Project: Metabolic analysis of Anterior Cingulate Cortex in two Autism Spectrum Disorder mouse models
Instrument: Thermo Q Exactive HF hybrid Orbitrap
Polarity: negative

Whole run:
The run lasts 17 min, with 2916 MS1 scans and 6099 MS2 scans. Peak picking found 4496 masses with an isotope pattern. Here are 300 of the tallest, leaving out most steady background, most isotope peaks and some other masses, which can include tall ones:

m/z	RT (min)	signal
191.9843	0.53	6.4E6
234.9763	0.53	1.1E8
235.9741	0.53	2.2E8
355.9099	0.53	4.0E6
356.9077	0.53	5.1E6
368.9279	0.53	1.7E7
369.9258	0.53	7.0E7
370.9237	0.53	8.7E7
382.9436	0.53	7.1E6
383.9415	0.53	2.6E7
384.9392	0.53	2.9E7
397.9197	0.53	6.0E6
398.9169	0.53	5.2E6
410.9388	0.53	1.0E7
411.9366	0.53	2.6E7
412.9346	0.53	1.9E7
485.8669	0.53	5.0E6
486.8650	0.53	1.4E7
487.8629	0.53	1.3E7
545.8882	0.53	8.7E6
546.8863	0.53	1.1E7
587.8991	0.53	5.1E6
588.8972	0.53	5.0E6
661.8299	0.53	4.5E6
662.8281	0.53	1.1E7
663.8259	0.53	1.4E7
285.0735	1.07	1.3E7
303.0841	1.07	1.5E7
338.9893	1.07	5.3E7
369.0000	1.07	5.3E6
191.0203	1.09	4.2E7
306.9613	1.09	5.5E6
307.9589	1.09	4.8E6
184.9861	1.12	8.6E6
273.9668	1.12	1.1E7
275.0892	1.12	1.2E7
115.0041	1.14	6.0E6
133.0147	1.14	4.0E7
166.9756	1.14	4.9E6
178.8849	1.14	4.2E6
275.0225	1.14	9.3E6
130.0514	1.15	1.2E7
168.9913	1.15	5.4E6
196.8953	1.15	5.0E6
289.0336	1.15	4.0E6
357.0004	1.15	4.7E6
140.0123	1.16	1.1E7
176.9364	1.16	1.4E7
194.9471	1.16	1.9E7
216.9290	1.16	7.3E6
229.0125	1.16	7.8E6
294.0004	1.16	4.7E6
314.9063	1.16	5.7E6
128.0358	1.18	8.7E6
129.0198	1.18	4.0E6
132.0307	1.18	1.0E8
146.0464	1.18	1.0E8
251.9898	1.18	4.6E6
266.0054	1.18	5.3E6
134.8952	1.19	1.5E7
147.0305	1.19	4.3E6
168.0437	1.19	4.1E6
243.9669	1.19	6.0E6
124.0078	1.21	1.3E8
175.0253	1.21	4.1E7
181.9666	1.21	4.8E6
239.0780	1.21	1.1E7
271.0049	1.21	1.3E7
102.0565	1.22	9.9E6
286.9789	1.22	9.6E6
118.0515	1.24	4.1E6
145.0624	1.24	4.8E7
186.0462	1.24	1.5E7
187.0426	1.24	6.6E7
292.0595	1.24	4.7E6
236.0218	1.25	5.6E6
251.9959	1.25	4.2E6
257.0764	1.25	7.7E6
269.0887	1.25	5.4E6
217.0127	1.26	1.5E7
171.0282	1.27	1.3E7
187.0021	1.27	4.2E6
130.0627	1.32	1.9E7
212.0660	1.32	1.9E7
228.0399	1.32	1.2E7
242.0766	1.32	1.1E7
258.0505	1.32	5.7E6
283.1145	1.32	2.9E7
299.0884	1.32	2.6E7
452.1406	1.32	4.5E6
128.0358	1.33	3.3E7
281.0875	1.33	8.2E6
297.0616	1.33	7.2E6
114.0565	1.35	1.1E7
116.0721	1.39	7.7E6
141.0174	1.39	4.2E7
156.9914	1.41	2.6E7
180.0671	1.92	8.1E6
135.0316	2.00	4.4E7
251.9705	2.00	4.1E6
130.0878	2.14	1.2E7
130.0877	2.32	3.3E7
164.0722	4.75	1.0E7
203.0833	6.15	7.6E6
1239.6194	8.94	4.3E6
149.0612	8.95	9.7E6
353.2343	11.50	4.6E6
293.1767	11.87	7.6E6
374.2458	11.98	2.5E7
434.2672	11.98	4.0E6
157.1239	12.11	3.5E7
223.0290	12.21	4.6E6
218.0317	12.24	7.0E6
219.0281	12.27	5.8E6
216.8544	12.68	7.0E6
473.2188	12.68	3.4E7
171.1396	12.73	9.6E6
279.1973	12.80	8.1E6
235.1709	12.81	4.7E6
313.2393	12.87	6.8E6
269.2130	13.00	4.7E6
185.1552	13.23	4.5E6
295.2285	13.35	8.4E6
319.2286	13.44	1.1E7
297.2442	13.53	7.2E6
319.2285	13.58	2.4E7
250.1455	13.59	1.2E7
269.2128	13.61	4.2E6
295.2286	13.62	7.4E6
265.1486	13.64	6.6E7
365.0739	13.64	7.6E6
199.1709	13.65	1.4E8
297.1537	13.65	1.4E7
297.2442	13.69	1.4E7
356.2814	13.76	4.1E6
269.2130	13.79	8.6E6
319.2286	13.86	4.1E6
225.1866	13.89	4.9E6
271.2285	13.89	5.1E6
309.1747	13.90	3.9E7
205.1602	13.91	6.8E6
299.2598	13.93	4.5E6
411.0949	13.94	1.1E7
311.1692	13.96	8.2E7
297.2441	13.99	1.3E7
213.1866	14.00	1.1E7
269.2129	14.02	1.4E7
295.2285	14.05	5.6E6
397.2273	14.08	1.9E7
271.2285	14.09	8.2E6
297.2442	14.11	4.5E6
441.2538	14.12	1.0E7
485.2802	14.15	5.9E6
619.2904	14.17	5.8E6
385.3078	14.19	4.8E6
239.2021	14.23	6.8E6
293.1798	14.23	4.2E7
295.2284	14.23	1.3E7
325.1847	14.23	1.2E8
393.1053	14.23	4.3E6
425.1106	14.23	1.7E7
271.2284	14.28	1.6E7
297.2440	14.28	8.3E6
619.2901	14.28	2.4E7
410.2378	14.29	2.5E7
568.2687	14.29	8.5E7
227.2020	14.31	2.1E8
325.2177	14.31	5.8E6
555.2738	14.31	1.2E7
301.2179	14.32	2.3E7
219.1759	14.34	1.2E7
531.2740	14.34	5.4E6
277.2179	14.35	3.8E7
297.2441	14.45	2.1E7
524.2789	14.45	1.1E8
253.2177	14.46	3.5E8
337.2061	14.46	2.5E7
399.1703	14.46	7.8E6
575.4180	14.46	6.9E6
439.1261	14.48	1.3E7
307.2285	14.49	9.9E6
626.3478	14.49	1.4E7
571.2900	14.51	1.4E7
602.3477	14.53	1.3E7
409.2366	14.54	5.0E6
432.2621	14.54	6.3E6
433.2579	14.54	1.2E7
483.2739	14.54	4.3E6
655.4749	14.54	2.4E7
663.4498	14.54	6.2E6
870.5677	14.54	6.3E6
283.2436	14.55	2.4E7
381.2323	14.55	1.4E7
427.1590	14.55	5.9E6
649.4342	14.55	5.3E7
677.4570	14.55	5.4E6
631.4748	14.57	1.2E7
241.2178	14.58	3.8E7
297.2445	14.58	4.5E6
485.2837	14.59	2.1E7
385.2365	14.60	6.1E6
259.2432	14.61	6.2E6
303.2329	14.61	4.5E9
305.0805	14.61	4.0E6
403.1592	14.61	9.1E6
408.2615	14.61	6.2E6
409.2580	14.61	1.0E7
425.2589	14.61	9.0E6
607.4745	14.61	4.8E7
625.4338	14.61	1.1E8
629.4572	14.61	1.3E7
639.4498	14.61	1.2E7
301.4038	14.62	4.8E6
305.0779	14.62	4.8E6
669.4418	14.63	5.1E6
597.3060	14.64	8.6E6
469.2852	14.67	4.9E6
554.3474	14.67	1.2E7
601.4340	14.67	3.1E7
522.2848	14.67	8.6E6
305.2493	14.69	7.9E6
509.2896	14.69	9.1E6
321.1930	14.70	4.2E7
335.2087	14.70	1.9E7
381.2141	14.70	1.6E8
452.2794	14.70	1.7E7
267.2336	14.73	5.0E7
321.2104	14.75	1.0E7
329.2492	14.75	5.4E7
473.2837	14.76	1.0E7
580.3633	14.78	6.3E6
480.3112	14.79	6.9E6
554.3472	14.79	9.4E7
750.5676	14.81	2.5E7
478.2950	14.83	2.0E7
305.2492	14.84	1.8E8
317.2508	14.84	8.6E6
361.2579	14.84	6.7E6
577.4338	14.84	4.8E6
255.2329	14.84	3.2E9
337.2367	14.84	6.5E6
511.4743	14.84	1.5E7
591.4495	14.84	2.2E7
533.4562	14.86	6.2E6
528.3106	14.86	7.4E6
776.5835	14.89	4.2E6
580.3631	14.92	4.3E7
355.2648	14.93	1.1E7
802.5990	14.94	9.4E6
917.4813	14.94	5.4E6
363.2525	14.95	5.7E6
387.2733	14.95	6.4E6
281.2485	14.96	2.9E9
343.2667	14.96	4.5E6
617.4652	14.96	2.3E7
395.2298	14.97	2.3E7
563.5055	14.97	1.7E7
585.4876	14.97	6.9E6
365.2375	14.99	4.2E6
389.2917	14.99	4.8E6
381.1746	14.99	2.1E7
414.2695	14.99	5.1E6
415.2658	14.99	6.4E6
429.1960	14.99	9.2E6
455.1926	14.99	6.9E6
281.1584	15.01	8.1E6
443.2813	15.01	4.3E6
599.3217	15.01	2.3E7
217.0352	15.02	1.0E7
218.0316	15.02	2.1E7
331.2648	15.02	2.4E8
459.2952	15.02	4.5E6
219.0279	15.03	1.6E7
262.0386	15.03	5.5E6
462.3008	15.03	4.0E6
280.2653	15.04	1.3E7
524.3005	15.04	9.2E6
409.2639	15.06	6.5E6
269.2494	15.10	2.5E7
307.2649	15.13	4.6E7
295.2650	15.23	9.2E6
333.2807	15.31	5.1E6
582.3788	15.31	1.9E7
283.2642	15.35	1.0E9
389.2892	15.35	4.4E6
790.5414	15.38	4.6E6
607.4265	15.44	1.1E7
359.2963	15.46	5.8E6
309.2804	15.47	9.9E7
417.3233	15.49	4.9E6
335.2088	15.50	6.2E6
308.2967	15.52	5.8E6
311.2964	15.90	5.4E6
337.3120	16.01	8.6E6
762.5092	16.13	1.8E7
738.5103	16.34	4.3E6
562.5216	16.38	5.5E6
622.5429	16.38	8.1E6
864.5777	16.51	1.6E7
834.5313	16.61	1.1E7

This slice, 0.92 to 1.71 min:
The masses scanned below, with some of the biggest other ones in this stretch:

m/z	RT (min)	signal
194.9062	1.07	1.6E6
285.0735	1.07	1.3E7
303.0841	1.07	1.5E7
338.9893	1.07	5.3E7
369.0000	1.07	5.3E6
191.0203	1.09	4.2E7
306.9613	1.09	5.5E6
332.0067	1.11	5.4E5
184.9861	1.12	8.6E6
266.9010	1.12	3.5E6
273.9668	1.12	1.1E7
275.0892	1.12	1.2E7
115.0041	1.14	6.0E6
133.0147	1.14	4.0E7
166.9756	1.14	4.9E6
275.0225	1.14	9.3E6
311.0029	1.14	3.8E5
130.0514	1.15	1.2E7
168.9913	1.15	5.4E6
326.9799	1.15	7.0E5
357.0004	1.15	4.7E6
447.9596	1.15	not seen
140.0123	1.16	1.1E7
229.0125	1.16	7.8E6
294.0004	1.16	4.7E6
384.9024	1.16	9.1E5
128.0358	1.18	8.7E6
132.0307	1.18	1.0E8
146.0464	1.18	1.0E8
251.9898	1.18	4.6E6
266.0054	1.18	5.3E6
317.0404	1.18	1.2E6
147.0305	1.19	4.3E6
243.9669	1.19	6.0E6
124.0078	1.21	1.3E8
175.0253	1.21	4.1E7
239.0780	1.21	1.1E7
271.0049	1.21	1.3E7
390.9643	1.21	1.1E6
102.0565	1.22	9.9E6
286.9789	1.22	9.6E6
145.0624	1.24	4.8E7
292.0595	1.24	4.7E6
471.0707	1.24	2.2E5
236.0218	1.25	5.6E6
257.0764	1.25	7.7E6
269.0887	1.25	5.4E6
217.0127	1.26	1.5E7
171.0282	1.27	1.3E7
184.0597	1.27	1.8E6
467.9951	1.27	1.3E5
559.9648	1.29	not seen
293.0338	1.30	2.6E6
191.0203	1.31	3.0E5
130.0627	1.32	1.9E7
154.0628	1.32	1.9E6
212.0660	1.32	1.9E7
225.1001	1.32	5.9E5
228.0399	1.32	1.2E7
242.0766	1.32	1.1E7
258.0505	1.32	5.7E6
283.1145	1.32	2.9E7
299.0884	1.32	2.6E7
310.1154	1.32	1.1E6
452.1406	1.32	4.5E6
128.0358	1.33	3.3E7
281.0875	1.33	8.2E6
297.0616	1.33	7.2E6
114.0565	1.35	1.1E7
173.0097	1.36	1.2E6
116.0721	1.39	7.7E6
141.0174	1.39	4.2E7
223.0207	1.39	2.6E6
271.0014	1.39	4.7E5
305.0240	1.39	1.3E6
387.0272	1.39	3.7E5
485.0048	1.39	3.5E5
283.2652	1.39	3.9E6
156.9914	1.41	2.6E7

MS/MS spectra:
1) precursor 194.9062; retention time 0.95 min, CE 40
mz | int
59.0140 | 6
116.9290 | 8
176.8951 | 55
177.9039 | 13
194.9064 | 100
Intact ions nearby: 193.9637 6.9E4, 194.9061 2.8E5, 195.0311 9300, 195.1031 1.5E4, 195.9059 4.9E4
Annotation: Likely inorganic or metal-containing ion. (p = 0.80)

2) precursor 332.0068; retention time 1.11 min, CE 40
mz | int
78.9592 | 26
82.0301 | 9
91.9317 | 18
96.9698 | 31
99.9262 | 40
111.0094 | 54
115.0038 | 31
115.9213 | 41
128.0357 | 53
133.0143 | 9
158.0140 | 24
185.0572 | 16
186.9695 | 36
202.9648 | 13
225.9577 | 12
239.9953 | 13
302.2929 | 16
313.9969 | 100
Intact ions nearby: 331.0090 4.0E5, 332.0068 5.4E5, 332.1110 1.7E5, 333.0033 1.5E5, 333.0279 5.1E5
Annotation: Precursor loses H2O to 313.9969, C5H7NO3 to 202.9648. Formula candidates: C8H12Cl2N3O7- 0.13. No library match.

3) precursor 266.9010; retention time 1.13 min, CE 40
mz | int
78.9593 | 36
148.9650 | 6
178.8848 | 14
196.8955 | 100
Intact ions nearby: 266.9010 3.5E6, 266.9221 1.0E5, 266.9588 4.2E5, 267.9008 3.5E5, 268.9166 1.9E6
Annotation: Likely inorganic or metal-containing ion. (p = 0.80)

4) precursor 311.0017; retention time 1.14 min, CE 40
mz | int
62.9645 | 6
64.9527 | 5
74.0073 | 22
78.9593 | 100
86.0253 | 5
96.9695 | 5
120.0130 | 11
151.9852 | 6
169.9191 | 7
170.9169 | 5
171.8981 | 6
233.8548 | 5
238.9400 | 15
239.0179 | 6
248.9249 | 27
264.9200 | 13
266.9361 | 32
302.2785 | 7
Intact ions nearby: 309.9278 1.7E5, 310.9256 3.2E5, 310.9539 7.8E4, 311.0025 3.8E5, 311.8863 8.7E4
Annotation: Likely inorganic or metal-containing ion. (p = 0.80) The spectrum may be mixed.

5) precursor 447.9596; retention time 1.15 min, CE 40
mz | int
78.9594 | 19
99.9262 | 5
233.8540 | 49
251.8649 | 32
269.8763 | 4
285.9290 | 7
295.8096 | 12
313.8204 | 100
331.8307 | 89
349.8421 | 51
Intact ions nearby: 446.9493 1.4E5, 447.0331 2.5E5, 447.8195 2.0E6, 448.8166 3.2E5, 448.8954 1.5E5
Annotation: Likely inorganic or metal-containing ion. (p = 0.65)

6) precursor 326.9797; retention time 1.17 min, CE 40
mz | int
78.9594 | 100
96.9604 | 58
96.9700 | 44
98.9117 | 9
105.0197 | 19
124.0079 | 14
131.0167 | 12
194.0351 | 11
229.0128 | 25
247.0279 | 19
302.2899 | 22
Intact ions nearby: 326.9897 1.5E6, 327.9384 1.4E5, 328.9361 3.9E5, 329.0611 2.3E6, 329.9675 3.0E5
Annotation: Likely inorganic or metal-containing ion. (p = 0.80) The spectrum may be mixed.

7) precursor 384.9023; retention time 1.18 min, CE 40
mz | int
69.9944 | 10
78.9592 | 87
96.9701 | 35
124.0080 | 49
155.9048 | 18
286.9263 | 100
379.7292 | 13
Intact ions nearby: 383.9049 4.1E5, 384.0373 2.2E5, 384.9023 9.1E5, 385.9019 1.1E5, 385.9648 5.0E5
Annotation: Likely inorganic or metal-containing ion. (p = 0.80)

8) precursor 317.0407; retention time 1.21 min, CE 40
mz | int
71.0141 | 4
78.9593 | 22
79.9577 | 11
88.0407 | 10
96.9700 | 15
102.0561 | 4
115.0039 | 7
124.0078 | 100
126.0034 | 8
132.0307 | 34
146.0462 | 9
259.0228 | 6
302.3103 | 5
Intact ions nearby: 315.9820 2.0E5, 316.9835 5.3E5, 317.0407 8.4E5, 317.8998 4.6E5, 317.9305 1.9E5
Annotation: No confident formula. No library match.

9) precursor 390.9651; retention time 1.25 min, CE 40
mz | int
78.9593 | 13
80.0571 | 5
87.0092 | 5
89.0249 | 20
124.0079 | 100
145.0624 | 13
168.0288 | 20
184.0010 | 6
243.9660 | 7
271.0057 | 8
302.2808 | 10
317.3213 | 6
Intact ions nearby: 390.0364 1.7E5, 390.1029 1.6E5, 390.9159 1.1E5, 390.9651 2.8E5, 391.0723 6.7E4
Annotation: No confident formula. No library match.

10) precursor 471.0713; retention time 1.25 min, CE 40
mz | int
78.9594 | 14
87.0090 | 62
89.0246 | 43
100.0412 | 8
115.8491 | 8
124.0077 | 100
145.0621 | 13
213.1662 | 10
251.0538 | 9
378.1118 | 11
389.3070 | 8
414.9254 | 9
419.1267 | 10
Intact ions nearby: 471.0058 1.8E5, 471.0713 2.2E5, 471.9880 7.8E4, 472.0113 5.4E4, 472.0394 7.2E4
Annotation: No confident formula. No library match.

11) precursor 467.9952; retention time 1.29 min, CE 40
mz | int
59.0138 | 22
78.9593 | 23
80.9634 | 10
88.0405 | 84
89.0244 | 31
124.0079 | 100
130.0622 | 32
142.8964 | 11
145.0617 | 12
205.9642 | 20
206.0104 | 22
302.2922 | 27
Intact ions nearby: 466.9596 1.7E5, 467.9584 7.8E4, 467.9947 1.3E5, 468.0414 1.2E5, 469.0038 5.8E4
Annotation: Formula candidates: C13H15N3O10PS2- 0.09. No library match. The spectrum may be mixed.

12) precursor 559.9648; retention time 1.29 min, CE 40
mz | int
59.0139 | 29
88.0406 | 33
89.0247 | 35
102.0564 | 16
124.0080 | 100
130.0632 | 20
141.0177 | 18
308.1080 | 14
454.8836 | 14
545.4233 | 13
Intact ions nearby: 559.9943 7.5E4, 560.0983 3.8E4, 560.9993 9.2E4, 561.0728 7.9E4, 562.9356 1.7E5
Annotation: No confident formula. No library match.

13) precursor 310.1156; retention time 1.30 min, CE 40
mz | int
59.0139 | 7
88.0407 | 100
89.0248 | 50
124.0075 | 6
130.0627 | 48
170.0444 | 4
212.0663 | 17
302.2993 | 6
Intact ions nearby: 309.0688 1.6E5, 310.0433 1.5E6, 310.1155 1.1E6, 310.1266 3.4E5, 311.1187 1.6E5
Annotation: No confident formula. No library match. The spectrum may be mixed.

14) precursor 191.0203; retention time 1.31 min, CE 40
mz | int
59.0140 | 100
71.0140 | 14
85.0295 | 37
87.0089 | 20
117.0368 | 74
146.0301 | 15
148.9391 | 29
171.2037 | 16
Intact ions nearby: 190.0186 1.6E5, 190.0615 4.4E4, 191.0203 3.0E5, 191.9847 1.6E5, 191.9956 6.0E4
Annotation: The ion is C6H7O7-. (p = 0.95).
Peaks:
  87.0089 C3H3O3-
  85.0295 C4H5O2-
  71.0140 C3H3O2-
  59.0140 C2H3O2-

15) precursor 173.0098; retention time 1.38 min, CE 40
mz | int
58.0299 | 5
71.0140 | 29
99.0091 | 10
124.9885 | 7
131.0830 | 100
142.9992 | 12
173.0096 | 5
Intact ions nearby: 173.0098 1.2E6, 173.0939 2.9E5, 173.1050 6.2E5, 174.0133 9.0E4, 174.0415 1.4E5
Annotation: The ion is C6H5O6-. Much of the strong signal is not assigned to this ion.

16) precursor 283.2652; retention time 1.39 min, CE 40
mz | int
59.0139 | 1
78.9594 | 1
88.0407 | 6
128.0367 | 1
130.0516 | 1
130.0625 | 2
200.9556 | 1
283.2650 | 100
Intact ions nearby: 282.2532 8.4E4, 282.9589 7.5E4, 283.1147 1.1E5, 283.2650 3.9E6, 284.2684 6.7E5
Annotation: The ion is C18H35O2-.

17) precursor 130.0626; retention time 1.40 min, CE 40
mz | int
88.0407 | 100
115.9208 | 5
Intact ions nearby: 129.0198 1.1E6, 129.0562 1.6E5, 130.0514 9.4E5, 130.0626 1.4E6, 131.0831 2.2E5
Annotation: Ion C4H8N3O2-, likely [M-H]- of C4H9N3O2; structure open. (p = 0.81).
Structure candidates for C4H9N3O2 [M-H]-, most likely first:
  Creatine, CN(CC(=O)O)C(=N)N, p=0.14
  none of these, p=0.86
Peaks:
  88.0407 C3H6NO2-

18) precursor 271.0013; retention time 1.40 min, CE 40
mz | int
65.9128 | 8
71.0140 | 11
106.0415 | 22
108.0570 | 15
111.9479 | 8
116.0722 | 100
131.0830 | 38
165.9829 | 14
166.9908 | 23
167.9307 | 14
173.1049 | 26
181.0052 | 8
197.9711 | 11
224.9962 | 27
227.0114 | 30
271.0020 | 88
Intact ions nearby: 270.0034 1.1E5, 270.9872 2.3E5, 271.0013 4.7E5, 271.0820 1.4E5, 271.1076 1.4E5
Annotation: No confident formula. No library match. The spectrum may be mixed.

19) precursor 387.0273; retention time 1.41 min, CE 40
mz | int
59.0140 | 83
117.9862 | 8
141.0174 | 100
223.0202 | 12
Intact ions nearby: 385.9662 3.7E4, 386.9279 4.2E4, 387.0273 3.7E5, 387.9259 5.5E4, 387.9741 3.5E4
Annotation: Probably not a sample metabolite as such: salt cluster ion, C10H15O10Na4-. (p = 0.86)

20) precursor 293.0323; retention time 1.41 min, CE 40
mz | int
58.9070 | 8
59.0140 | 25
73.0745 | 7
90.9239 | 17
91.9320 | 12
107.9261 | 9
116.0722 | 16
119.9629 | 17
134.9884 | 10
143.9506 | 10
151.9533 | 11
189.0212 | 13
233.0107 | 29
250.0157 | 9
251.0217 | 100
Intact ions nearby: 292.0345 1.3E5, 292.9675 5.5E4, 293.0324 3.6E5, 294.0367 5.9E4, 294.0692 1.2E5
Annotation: Precursor loses C2H2O to 251.0217, C2H4O2 to 233.0107. No confident formula. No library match.

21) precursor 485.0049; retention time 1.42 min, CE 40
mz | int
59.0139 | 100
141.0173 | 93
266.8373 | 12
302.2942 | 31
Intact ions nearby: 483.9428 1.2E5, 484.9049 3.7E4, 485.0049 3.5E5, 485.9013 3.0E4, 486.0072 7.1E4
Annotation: Probably not a sample metabolite as such: salt cluster ion, C10H18O14PNa4-. (p = 0.62)

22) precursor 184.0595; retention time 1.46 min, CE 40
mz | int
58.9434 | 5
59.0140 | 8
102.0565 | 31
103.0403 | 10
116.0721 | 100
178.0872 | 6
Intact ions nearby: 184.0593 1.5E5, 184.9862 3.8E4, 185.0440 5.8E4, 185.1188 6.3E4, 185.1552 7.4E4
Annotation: Ion formula probably C6H11NNaO4-. Another ion of the same compound would help confirm this. (p = 0.75).
Peaks:
  116.0721 C5H10NO2-
  103.0403 C4H7O3-
  102.0565 C4H8NO2-
  59.0140 C2H3O2-

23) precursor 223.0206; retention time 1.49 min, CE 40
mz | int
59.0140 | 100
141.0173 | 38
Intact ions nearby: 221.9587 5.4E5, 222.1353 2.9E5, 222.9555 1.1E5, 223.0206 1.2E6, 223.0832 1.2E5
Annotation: Probably not a sample metabolite as such: salt cluster ion, C6H9O6Na2-. (p = 0.97)

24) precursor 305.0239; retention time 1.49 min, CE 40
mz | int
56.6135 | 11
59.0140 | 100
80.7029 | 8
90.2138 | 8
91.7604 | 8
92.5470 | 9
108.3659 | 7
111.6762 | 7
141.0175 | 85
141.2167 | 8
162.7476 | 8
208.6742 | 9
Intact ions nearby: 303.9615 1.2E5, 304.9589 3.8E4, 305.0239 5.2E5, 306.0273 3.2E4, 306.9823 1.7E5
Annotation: Probably not a sample metabolite as such: salt cluster ion, C8H12O8Na3-. (p = 0.97)

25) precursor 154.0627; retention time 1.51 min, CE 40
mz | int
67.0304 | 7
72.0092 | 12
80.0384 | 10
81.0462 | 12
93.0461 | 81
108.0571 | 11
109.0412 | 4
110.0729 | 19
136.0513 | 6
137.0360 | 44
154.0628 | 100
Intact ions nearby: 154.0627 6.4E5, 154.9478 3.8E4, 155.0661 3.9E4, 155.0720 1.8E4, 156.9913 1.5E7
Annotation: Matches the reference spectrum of histidine. Formula C6H9N3O2, ion [M-H]-, structure C(=O)(O)C(N)Cc1c[nH]cn1. No standard was run, so an isomer is possible.
Peaks:
  154.0628 precursor
  137.0360 C6H5N2O2-
  136.0513 C6H6N3O-
  110.0729 C5H8N3-
  109.0412 C5H5N2O-
  108.0571 C5H6N3-
  93.0461 C5H5N2-
  81.0462 C4H5N2- (*Cc1c[nH]cn1)
  80.0384 C4H4N2-•
  72.0092 C2H2NO2-
  67.0304 C3H3N2-

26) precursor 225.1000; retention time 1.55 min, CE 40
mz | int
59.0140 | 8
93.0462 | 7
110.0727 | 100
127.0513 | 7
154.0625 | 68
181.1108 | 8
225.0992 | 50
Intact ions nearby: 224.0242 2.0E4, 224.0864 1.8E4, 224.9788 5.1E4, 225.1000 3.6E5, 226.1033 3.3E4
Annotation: Tentatively Carnosine, NCCC(=O)NC(Cc1cnc[nH]1)C(=O)O or a related isomer (C9H14N4O3, [M-H]-). (p = 0.67).
Structure candidates for C9H14N4O3 [M-H]-, most likely first:
  Carnosine, NCCC(=O)NC(Cc1cnc[nH]1)C(=O)O, p=0.48
  none of these, p=0.52
Peaks:
  225.0992 precursor
  181.1108 C8H13N4O-
  154.0625 C6H8N3O2-
  127.0513 C5H7N2O2-
  110.0727 C5H8N3-
  93.0462 C5H5N2-
  59.0140 C2H3O2-

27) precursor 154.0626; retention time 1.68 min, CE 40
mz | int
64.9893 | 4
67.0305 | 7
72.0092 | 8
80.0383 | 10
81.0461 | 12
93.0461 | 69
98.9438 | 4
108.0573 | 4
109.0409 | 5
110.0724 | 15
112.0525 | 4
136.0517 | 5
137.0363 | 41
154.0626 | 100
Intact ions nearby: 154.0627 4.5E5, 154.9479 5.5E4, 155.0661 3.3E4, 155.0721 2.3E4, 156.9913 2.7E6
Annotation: C6H9N3O2, seen as [M-H]-. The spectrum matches histidine, NC(Cc1c[nH]cn1)C(=O)O (MSI level 2).
Peaks:
  154.0626 precursor
  137.0363 C6H5N2O2-
  136.0517 C6H6N3O-
  110.0724 C5H8N3-
  109.0409 C5H5N2O-
  108.0573 C5H6N3-
  93.0461 C5H5N2-
  81.0461 C4H5N2- (*Cc1c[nH]cn1)
  80.0383 C4H4N2-•
  72.0092 C2H2NO2-
  67.0305 C3H3N2-

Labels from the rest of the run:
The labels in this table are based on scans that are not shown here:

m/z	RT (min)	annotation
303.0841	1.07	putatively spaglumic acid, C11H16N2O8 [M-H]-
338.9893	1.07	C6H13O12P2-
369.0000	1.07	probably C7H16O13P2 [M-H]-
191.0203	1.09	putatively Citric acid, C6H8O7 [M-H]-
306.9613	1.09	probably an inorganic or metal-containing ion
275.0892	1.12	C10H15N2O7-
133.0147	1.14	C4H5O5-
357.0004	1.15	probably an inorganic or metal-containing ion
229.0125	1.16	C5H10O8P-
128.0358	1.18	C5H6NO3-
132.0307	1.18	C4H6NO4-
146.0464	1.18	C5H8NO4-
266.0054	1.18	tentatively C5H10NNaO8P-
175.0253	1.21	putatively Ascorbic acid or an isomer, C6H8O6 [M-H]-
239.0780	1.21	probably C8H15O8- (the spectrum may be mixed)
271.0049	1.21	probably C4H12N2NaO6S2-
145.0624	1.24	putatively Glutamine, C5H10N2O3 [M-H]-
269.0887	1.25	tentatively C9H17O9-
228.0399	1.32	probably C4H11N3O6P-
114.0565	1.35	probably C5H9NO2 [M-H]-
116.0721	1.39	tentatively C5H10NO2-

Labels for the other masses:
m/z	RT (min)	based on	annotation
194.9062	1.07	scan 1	probably an inorganic or metal-containing ion
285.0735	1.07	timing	probably [M-H-H2O]- of the molecule that gives 303.0841 (putatively spaglumic acid)
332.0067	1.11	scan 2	unknown
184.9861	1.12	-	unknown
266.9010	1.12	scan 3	probably an inorganic or metal-containing ion
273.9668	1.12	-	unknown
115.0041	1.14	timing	probably [M-H-H2O]- of the molecule that gives 133.0147 (C4H6O5)
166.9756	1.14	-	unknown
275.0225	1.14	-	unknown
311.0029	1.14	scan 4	probably an inorganic or metal-containing ion
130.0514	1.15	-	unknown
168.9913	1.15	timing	probably [M+Cl]- of the molecule that gives 133.0147 (C4H6O5)
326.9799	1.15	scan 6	probably an inorganic or metal-containing ion
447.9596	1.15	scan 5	probably an inorganic or metal-containing ion (not in the survey scan, so doubtful)
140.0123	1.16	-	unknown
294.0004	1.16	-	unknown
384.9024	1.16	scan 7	probably an inorganic or metal-containing ion
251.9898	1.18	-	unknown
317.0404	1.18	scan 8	unknown
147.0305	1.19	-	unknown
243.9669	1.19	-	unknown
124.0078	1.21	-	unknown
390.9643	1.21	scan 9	unknown
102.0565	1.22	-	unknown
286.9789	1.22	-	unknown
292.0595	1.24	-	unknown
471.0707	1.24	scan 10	unknown
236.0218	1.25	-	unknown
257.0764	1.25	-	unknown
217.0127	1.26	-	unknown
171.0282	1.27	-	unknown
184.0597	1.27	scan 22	tentatively C6H11NNaO4-
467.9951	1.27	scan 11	unknown
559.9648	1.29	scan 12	unknown
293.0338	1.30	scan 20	unknown
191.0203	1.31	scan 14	C6H7O7-
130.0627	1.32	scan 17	probably C4H9N3O2 [M-H]-
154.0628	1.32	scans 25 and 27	putatively histidine, C6H9N3O2 [M-H]-
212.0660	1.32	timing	probably [M-H+CH3COONa]- of the molecule that gives 130.0627 (C4H9N3O2)
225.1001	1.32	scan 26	tentatively Carnosine or an isomer, C9H14N4O3 [M-H]-
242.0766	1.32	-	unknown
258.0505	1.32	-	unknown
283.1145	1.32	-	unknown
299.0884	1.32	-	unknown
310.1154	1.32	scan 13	unknown
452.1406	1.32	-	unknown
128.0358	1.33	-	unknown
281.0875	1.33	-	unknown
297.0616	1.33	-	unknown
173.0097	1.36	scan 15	probably C6H5O6- (the spectrum may be mixed)
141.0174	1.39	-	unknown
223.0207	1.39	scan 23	probably a salt cluster ion
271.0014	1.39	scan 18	unknown
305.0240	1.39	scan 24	probably a salt cluster ion
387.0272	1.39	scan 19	probably a salt cluster ion
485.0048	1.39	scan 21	probably a salt cluster ion
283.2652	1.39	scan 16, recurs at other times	probably C18H35O2- (perhaps background, or a peak's tail)
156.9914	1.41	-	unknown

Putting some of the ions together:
- At 1.07 min, 2 masses probably come from one molecule, putatively spaglumic acid (C11H16N2O8): 303.0841 [M-H]- and 285.0735 [M-H-H2O]-.
- At 1.14 min, 3 masses probably come from one molecule, C4H6O5: 133.0147 [M-H]-, 168.9913 [M+Cl]- and 115.0041 [M-H-H2O]-.
- At 1.32 min, 2 masses probably come from one molecule, C4H9N3O2: 130.0627 [M-H]- and 212.0660 [M-H+CH3COONa]-.